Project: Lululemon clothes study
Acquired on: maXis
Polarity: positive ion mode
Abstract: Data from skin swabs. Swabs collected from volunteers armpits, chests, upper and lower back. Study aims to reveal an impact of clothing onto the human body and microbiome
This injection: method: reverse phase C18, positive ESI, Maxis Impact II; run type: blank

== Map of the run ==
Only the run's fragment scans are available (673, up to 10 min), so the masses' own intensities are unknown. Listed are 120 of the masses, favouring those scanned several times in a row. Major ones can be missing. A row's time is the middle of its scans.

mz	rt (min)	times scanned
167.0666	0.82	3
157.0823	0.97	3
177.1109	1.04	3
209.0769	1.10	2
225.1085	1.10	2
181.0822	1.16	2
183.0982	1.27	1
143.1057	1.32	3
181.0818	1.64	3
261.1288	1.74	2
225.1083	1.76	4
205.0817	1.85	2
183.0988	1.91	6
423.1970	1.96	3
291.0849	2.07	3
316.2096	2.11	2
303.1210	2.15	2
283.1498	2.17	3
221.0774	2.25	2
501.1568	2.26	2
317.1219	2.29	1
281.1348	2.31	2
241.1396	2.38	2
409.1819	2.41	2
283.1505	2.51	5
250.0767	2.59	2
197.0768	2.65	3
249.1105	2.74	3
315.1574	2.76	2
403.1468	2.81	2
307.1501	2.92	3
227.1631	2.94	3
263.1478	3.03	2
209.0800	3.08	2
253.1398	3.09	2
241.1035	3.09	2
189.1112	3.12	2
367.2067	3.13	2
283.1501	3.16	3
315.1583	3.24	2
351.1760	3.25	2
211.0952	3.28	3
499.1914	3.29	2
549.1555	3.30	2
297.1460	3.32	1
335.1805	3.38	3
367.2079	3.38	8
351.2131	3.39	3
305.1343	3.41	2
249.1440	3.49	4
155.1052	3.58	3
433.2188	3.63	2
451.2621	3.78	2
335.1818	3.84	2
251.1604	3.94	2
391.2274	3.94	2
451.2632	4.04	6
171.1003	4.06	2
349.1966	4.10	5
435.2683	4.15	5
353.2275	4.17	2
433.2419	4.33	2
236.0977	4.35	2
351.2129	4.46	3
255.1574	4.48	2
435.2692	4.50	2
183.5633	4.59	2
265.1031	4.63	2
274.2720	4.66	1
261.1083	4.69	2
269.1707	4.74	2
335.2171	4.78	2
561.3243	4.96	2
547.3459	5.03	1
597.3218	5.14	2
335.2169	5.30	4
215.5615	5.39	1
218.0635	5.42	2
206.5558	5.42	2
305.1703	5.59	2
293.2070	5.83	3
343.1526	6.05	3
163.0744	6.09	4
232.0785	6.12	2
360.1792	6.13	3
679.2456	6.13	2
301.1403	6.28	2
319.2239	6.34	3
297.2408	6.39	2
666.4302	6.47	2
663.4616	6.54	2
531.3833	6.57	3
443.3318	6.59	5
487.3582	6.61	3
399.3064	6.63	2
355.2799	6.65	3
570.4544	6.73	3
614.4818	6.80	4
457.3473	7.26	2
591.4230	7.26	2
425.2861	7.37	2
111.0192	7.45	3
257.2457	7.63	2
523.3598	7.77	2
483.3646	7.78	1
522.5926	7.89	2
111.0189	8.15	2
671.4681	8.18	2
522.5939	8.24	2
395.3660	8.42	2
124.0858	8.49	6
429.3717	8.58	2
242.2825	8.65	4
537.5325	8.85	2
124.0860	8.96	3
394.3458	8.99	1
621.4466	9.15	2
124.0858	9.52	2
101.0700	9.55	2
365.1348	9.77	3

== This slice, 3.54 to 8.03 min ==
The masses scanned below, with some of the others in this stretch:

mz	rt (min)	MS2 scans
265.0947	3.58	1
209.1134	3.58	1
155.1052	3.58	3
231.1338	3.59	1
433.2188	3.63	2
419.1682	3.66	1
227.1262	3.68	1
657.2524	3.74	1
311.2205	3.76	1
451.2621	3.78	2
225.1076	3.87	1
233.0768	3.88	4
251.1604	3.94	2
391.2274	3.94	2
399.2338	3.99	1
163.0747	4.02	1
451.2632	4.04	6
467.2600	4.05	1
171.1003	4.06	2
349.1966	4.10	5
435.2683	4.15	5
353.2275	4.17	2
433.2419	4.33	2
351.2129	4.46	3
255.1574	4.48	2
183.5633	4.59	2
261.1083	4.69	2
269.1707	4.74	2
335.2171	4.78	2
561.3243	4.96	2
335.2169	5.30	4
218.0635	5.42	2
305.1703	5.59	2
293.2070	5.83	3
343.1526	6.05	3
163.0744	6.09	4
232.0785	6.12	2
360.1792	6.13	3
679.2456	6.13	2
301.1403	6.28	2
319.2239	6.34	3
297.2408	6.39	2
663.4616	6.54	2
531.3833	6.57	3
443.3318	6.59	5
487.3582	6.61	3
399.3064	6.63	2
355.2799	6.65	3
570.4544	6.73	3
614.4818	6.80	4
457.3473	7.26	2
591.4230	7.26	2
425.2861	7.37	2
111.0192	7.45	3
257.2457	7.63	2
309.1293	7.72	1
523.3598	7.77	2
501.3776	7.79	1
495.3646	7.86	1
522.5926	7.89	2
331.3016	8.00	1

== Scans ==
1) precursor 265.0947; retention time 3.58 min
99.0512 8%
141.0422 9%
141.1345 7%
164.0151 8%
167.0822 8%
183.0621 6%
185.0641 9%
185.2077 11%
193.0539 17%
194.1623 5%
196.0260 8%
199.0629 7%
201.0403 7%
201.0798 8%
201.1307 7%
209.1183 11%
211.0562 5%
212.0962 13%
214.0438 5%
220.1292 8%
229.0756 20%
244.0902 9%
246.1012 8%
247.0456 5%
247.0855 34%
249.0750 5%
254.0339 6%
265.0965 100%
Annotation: Best ion formula, uncertain: C16H13N2O2+. This scan alone may not settle the call.

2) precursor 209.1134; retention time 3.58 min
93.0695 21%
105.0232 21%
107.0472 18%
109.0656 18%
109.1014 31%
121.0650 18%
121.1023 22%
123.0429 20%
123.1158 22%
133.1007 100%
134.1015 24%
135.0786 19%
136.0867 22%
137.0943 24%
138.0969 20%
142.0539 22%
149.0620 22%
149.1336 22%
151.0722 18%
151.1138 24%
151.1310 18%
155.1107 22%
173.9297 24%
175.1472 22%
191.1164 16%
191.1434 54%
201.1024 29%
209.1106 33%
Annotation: Small ions: 149.1336 C11H17+, 121.1023 C9H13+.

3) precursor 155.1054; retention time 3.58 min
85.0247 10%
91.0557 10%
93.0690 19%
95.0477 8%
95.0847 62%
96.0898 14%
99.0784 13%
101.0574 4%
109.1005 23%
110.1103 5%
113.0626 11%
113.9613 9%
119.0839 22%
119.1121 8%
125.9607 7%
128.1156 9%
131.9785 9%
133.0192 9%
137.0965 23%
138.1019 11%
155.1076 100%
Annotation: Ion C9H15O2+, likely [M+H]+ of C9H14O2; structure open. This scan alone may not settle the call. Confidence 0.86.
Peak assignments:
91.0557: C7H7+
93.0690: C7H9+ (loss of C2H6O2)
95.0477: C6H7O+ (loss of C3H8O)
95.0847: C7H11+ (loss of C2H4O2)
109.1005: C8H13+ (loss of CH2O2)
119.0839: C9H11+ (loss of 2 H2O)
137.0965: C9H13O+ (loss of H2O)
155.1076: C9H15O2+ (precursor)
Candidates for C9H14O2 [M+H]+, with the chance of each:
5-pent-1-enyloxolan-2-one, CCCC=CC1CCC(=O)O1: 0.13
5-(3-methylbut-1-enyl)oxolan-2-one, CC(C)C=CC1CCC(=O)O1: 0.04
other: 0.83

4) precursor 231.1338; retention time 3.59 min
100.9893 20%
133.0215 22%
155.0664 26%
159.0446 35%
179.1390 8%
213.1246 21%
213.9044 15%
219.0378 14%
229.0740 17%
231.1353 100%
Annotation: The ion is C13H20NaO2+. This ion alone may not settle the call.

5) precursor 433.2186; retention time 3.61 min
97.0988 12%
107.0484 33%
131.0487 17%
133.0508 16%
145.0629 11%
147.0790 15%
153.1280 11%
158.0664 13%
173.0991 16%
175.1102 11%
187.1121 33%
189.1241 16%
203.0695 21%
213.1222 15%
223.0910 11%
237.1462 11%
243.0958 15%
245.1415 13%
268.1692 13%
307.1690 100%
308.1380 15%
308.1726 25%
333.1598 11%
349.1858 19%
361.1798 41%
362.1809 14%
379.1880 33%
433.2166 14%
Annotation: Best ion formula, uncertain: C24H33O7+. This scan alone may not settle the call. Confidence 0.72.
Peak assignments:
107.0484: C7H7O+
131.0487: C9H7O+
133.0508: C5H9O4+
147.0790: C10H11O+
153.1280: C10H17O+
175.1102: C12H15O+
187.1121: C13H15O+
203.0695: C12H11O3+
237.1462: C14H21O3+ (loss of C10H12O4)
307.1690: C21H23O2+
361.1798: C24H25O3+
379.1880: C24H27O4+ (loss of 3 H2O)
Candidates for C24H32O7 [M+H]+, with the chance of each:
CCOC(=O)OC1(C(=O)CO)CCC2C3CCC4=CC(=O)C=CC4(C)C3C(O)CC21C: 0.21
CCOC(=O)OC1(C(=O)OC)CCC2C3CCC4=CC(=O)C=CC4(C)C3C(O)CC21C: 0.04
CCOC(=O)OCC(=O)C1(O)CCC2C3CCC4=CC(=O)C=CC4(C)C3C(O)CC21C: 0.04
COCC(=O)OCC(=O)C1(O)CCC2C3CCC4=CC(=O)C=CC4(C)C3C(O)CC21C: 0.03
other: 0.68

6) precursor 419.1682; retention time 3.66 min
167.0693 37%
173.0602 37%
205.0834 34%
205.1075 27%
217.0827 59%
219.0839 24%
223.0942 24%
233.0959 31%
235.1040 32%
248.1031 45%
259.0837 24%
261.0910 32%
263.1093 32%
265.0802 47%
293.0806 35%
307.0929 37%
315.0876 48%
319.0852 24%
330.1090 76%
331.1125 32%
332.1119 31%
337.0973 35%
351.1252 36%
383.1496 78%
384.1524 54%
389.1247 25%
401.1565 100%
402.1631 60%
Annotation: Tentatively syringaresinol, COc1cc(C2OCC3C(c4cc(OC)c(O)c(OC)c4)OCC23)cc(OC)c1O (C22H26O8, [M+H]+). Confidence 0.57.
Peak assignments:
167.0693: C9H11O3+
173.0602: C11H9O2+
205.1075: C9H17O5+
219.0839: C9H15O6+
223.0942: C12H15O4+ (loss of C10H12O4)
259.0837: C11H15O7+ (loss of C11H12O)
315.0876: C17H15O6+ (loss of C5H12O2)
319.0852: C16H15O7+ (loss of C6H12O)
351.1252: C21H19O5+
383.1496: C22H23O6+ (loss of 2 H2O)
389.1247: C20H21O8+ (loss of C2H6)
401.1565: C22H25O7+ (loss of H2O)
Candidates for C22H26O8 [M+H]+, with the chance of each:
syringaresinol, COc1cc(C2OCC3C(c4cc(OC)c(O)c(OC)c4)OCC23)cc(OC)c1O: 0.57
other: 0.43

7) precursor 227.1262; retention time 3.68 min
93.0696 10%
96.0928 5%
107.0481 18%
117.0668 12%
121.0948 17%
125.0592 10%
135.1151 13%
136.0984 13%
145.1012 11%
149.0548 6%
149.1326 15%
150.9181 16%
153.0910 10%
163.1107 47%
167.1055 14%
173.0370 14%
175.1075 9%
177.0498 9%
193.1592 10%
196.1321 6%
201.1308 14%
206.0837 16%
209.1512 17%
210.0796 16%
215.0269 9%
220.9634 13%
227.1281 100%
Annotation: The ion is C12H19O4+. This scan alone may not settle the call.

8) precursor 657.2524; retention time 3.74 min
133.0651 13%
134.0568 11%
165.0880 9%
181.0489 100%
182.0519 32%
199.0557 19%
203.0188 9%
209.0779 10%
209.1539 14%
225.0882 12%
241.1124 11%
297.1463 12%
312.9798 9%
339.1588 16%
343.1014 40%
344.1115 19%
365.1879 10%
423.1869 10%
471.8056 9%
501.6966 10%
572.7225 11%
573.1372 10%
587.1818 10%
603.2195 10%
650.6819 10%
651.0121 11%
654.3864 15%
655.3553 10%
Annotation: Best ion formula, uncertain: C34H41O13+. This scan alone may not settle the call. Confidence 0.77.
Peak assignments:
133.0651: C9H9O+
181.0489: C9H9O4+
203.0188: C7H7O7+
209.1539: C13H21O2+
297.1463: C19H21O3+
339.1588: C21H23O4+
343.1014: C15H19O9+
365.1879: C27H25O+
423.1869: C18H31O11+
587.1818: C29H31O13+ (loss of C5H10)
603.2195: C34H35O10+ (loss of 3 H2O)

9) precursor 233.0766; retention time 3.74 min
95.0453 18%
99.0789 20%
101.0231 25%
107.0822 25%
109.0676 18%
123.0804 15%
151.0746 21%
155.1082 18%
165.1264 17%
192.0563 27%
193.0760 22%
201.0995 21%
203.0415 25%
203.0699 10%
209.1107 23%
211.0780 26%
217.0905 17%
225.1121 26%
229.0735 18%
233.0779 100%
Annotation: Best ion formula, uncertain: C11H14NaO4+. This ion alone may not settle the call. Much of the strong signal is not assigned to this ion.

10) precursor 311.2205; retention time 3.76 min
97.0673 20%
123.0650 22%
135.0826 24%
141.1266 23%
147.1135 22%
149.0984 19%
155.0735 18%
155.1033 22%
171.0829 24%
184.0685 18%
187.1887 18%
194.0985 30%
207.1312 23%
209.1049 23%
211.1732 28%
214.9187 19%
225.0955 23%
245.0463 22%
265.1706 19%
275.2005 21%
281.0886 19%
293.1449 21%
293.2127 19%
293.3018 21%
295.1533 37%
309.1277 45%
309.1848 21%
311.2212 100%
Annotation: Best ion formula, uncertain: C18H31O4+. This scan alone may not settle the call. Much of the strong signal is not assigned to this ion.

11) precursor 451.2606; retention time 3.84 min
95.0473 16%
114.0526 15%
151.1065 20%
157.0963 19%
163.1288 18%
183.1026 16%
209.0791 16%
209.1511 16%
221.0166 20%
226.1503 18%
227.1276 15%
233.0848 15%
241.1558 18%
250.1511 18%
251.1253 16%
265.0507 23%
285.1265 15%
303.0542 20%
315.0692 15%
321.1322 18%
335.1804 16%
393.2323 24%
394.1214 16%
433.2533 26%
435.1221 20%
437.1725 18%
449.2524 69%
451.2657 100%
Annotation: Neutral losses: H2O to 433.2533. Small ions: 151.1065 C5H15N2O3+. Tentative formulas, best first: C24H39N2O4S+ 0.16.

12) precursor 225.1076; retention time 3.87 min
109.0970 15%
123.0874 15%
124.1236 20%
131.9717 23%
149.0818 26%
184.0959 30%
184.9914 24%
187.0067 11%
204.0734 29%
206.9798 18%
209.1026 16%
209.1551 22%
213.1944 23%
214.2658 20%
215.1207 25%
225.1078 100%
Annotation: Best ion formula, uncertain: C10H18NaO4+. This ion alone may not settle the call. Much of the strong signal is not assigned to this ion.

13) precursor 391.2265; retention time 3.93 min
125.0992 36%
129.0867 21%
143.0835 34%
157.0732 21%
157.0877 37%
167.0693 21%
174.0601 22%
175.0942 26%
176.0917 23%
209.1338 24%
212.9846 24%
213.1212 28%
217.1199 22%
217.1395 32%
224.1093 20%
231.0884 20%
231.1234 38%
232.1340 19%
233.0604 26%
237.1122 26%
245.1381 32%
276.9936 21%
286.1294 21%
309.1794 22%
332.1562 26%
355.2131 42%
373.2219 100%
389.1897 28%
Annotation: Best ion formula, uncertain: C20H33F2O5+. This scan alone may not settle the call.

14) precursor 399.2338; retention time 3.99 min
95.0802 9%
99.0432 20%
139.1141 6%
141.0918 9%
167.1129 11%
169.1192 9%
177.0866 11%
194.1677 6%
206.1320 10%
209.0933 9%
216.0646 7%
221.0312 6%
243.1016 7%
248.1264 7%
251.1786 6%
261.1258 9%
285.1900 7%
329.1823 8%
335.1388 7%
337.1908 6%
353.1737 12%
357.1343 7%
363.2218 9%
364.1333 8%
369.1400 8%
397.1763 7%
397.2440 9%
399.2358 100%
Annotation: The ion is C19H36NaO7+. This ion alone may not settle the call.

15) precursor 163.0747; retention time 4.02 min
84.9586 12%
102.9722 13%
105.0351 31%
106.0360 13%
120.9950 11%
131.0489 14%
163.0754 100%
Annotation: The ion is C10H11O2+. This scan alone may not settle the call.

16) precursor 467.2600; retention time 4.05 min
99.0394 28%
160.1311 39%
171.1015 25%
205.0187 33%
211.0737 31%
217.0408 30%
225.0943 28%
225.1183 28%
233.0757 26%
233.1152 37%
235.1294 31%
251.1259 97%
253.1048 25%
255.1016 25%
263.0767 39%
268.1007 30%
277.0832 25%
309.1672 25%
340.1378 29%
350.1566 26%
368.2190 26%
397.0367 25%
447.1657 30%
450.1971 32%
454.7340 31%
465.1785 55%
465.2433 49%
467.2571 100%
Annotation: Best ion formula, uncertain: C20H39N2O10+. This ion alone may not settle the call. Confidence 0.64.
Peak assignments:
171.1015: C9H15O3+
225.0943: C8H17O7+
233.0757: C8H13N2O6+
235.1294: C9H19N2O5+
255.1016: C16H15O3+
263.0767: C10H15O8+
268.1007: C9H18NO8+ (loss of C11H21NO2)
467.2571: C20H39N2O10+ (precursor)

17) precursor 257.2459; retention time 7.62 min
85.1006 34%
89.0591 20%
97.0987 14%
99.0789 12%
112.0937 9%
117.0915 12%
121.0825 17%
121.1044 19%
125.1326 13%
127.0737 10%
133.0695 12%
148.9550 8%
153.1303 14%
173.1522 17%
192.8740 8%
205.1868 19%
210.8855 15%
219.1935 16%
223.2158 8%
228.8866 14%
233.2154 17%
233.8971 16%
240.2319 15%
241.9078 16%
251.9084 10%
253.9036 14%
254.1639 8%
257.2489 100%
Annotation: Best ion formula, uncertain: C16H33O2+. Much of the strong signal is not assigned to this ion.

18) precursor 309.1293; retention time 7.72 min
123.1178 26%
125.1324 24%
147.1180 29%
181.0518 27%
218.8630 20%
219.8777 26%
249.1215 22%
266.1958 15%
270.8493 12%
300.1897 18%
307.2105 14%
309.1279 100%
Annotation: Best ion formula, uncertain: C14H22NaO6+. This ion alone may not settle the call.

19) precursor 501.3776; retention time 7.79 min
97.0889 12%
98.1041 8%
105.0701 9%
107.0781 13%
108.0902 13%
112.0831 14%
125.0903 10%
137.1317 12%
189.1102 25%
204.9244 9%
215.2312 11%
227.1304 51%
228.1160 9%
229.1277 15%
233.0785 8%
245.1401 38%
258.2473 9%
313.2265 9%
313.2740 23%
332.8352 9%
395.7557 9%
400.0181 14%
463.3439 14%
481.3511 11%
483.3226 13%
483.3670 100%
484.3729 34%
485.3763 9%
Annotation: Best ion formula, uncertain: C28H53O7+.
Peak assignments:
105.0701: C8H9+
137.1317: C10H17+
189.1102: C9H17O4+
227.1304: C12H19O4+
245.1401: C12H21O5+
313.2740: C19H37O3+ (loss of C9H16O4)
483.3670: C28H51O6+ (loss of H2O)

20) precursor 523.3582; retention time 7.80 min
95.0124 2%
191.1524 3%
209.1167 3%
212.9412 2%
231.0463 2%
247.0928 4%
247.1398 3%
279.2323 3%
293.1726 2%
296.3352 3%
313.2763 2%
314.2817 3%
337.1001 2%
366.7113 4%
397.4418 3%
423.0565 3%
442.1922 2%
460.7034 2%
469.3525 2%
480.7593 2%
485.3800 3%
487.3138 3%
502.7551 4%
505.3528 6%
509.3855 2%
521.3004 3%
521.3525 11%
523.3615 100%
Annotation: The ion is C28H52NaO7+. This ion alone may not settle the call.

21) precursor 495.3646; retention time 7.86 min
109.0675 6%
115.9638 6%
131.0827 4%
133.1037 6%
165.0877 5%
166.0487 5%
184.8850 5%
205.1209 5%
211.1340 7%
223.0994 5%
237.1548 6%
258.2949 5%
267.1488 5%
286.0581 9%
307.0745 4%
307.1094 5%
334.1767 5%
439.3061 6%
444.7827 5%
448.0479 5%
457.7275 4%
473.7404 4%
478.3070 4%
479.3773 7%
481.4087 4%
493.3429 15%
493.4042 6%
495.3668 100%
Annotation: Best ion formula, uncertain: C27H52NaO6+. This ion alone may not settle the call.

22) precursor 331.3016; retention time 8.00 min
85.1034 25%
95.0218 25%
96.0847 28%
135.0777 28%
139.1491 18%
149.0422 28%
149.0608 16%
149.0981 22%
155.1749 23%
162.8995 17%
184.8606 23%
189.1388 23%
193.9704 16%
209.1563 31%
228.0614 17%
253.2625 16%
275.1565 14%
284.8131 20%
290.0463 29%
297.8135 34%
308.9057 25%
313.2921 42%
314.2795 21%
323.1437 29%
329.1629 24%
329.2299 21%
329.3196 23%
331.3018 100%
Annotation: Neutral losses: H2O to 313.2921. Small ions: 139.1491 C10H19+.

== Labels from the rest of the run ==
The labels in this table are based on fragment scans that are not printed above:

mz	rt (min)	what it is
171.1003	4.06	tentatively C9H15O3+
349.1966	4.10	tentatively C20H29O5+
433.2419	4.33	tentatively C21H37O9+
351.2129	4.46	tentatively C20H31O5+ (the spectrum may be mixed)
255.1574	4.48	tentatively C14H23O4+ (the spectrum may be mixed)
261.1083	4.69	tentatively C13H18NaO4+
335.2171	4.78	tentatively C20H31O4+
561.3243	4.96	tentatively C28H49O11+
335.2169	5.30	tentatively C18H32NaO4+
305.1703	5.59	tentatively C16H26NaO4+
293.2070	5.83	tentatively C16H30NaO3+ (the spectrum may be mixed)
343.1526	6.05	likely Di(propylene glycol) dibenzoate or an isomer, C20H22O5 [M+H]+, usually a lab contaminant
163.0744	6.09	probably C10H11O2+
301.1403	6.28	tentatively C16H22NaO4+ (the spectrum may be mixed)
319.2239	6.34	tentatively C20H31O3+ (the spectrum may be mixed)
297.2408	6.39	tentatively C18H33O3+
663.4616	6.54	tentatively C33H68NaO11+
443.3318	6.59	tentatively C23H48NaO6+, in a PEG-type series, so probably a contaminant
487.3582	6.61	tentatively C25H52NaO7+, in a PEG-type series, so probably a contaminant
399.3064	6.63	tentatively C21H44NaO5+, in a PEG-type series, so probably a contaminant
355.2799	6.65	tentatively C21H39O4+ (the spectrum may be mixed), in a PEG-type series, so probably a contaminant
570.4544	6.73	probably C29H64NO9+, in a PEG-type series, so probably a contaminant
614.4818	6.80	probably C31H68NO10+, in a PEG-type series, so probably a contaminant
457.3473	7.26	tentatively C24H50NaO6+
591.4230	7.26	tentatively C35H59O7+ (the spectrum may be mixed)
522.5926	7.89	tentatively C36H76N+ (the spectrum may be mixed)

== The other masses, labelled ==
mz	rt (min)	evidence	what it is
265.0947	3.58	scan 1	tentatively C16H13N2O2+
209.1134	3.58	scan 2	unknown
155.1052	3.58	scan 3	probably C9H14O2 [M+H]+
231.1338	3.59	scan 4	probably C13H20NaO2+
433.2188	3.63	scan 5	tentatively C24H33O7+
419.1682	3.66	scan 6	tentatively syringaresinol, C22H26O8 [M+H]+
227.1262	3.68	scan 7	probably C12H19O4+
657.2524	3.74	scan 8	tentatively C34H41O13+
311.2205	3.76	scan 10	tentatively C18H31O4+ (the spectrum may be mixed)
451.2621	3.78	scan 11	unknown
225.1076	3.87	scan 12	tentatively C10H18NaO4+ (the spectrum may be mixed)
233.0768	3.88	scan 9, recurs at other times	tentatively C11H14NaO4+ (the spectrum may be mixed) (perhaps background, or a peak's tail)
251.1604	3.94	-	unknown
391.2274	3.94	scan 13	tentatively C20H33F2O5+
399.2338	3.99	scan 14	probably C19H36NaO7+
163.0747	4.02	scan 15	probably C10H11O2+
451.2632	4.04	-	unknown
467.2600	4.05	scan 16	tentatively C20H39N2O10+
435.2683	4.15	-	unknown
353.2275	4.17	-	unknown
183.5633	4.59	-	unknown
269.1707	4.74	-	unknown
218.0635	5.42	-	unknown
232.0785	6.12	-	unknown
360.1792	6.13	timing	probably [M+NH4]+ of the molecule that gives 343.1526 (likely Di(propylene glycol) dibenzoate or an isomer), usually a lab contaminant
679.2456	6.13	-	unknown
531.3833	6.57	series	likely a PEG-type polymer or detergent, in a series with steps of C2H4O
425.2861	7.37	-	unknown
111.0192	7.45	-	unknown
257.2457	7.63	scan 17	tentatively C16H33O2+ (the spectrum may be mixed)
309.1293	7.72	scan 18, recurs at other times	tentatively C14H22NaO6+ (perhaps background, or a peak's tail)
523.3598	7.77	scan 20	probably C28H52NaO7+
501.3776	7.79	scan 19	tentatively C28H53O7+
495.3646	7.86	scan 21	tentatively C27H52NaO6+
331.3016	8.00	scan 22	unknown

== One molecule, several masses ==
- At 6.05 min, 2 masses probably come from one molecule, likely Di(propylene glycol) dibenzoate or an isomer (C20H22O5), usually a lab contaminant: 343.1526 [M+H]+ and 360.1792 [M+NH4]+.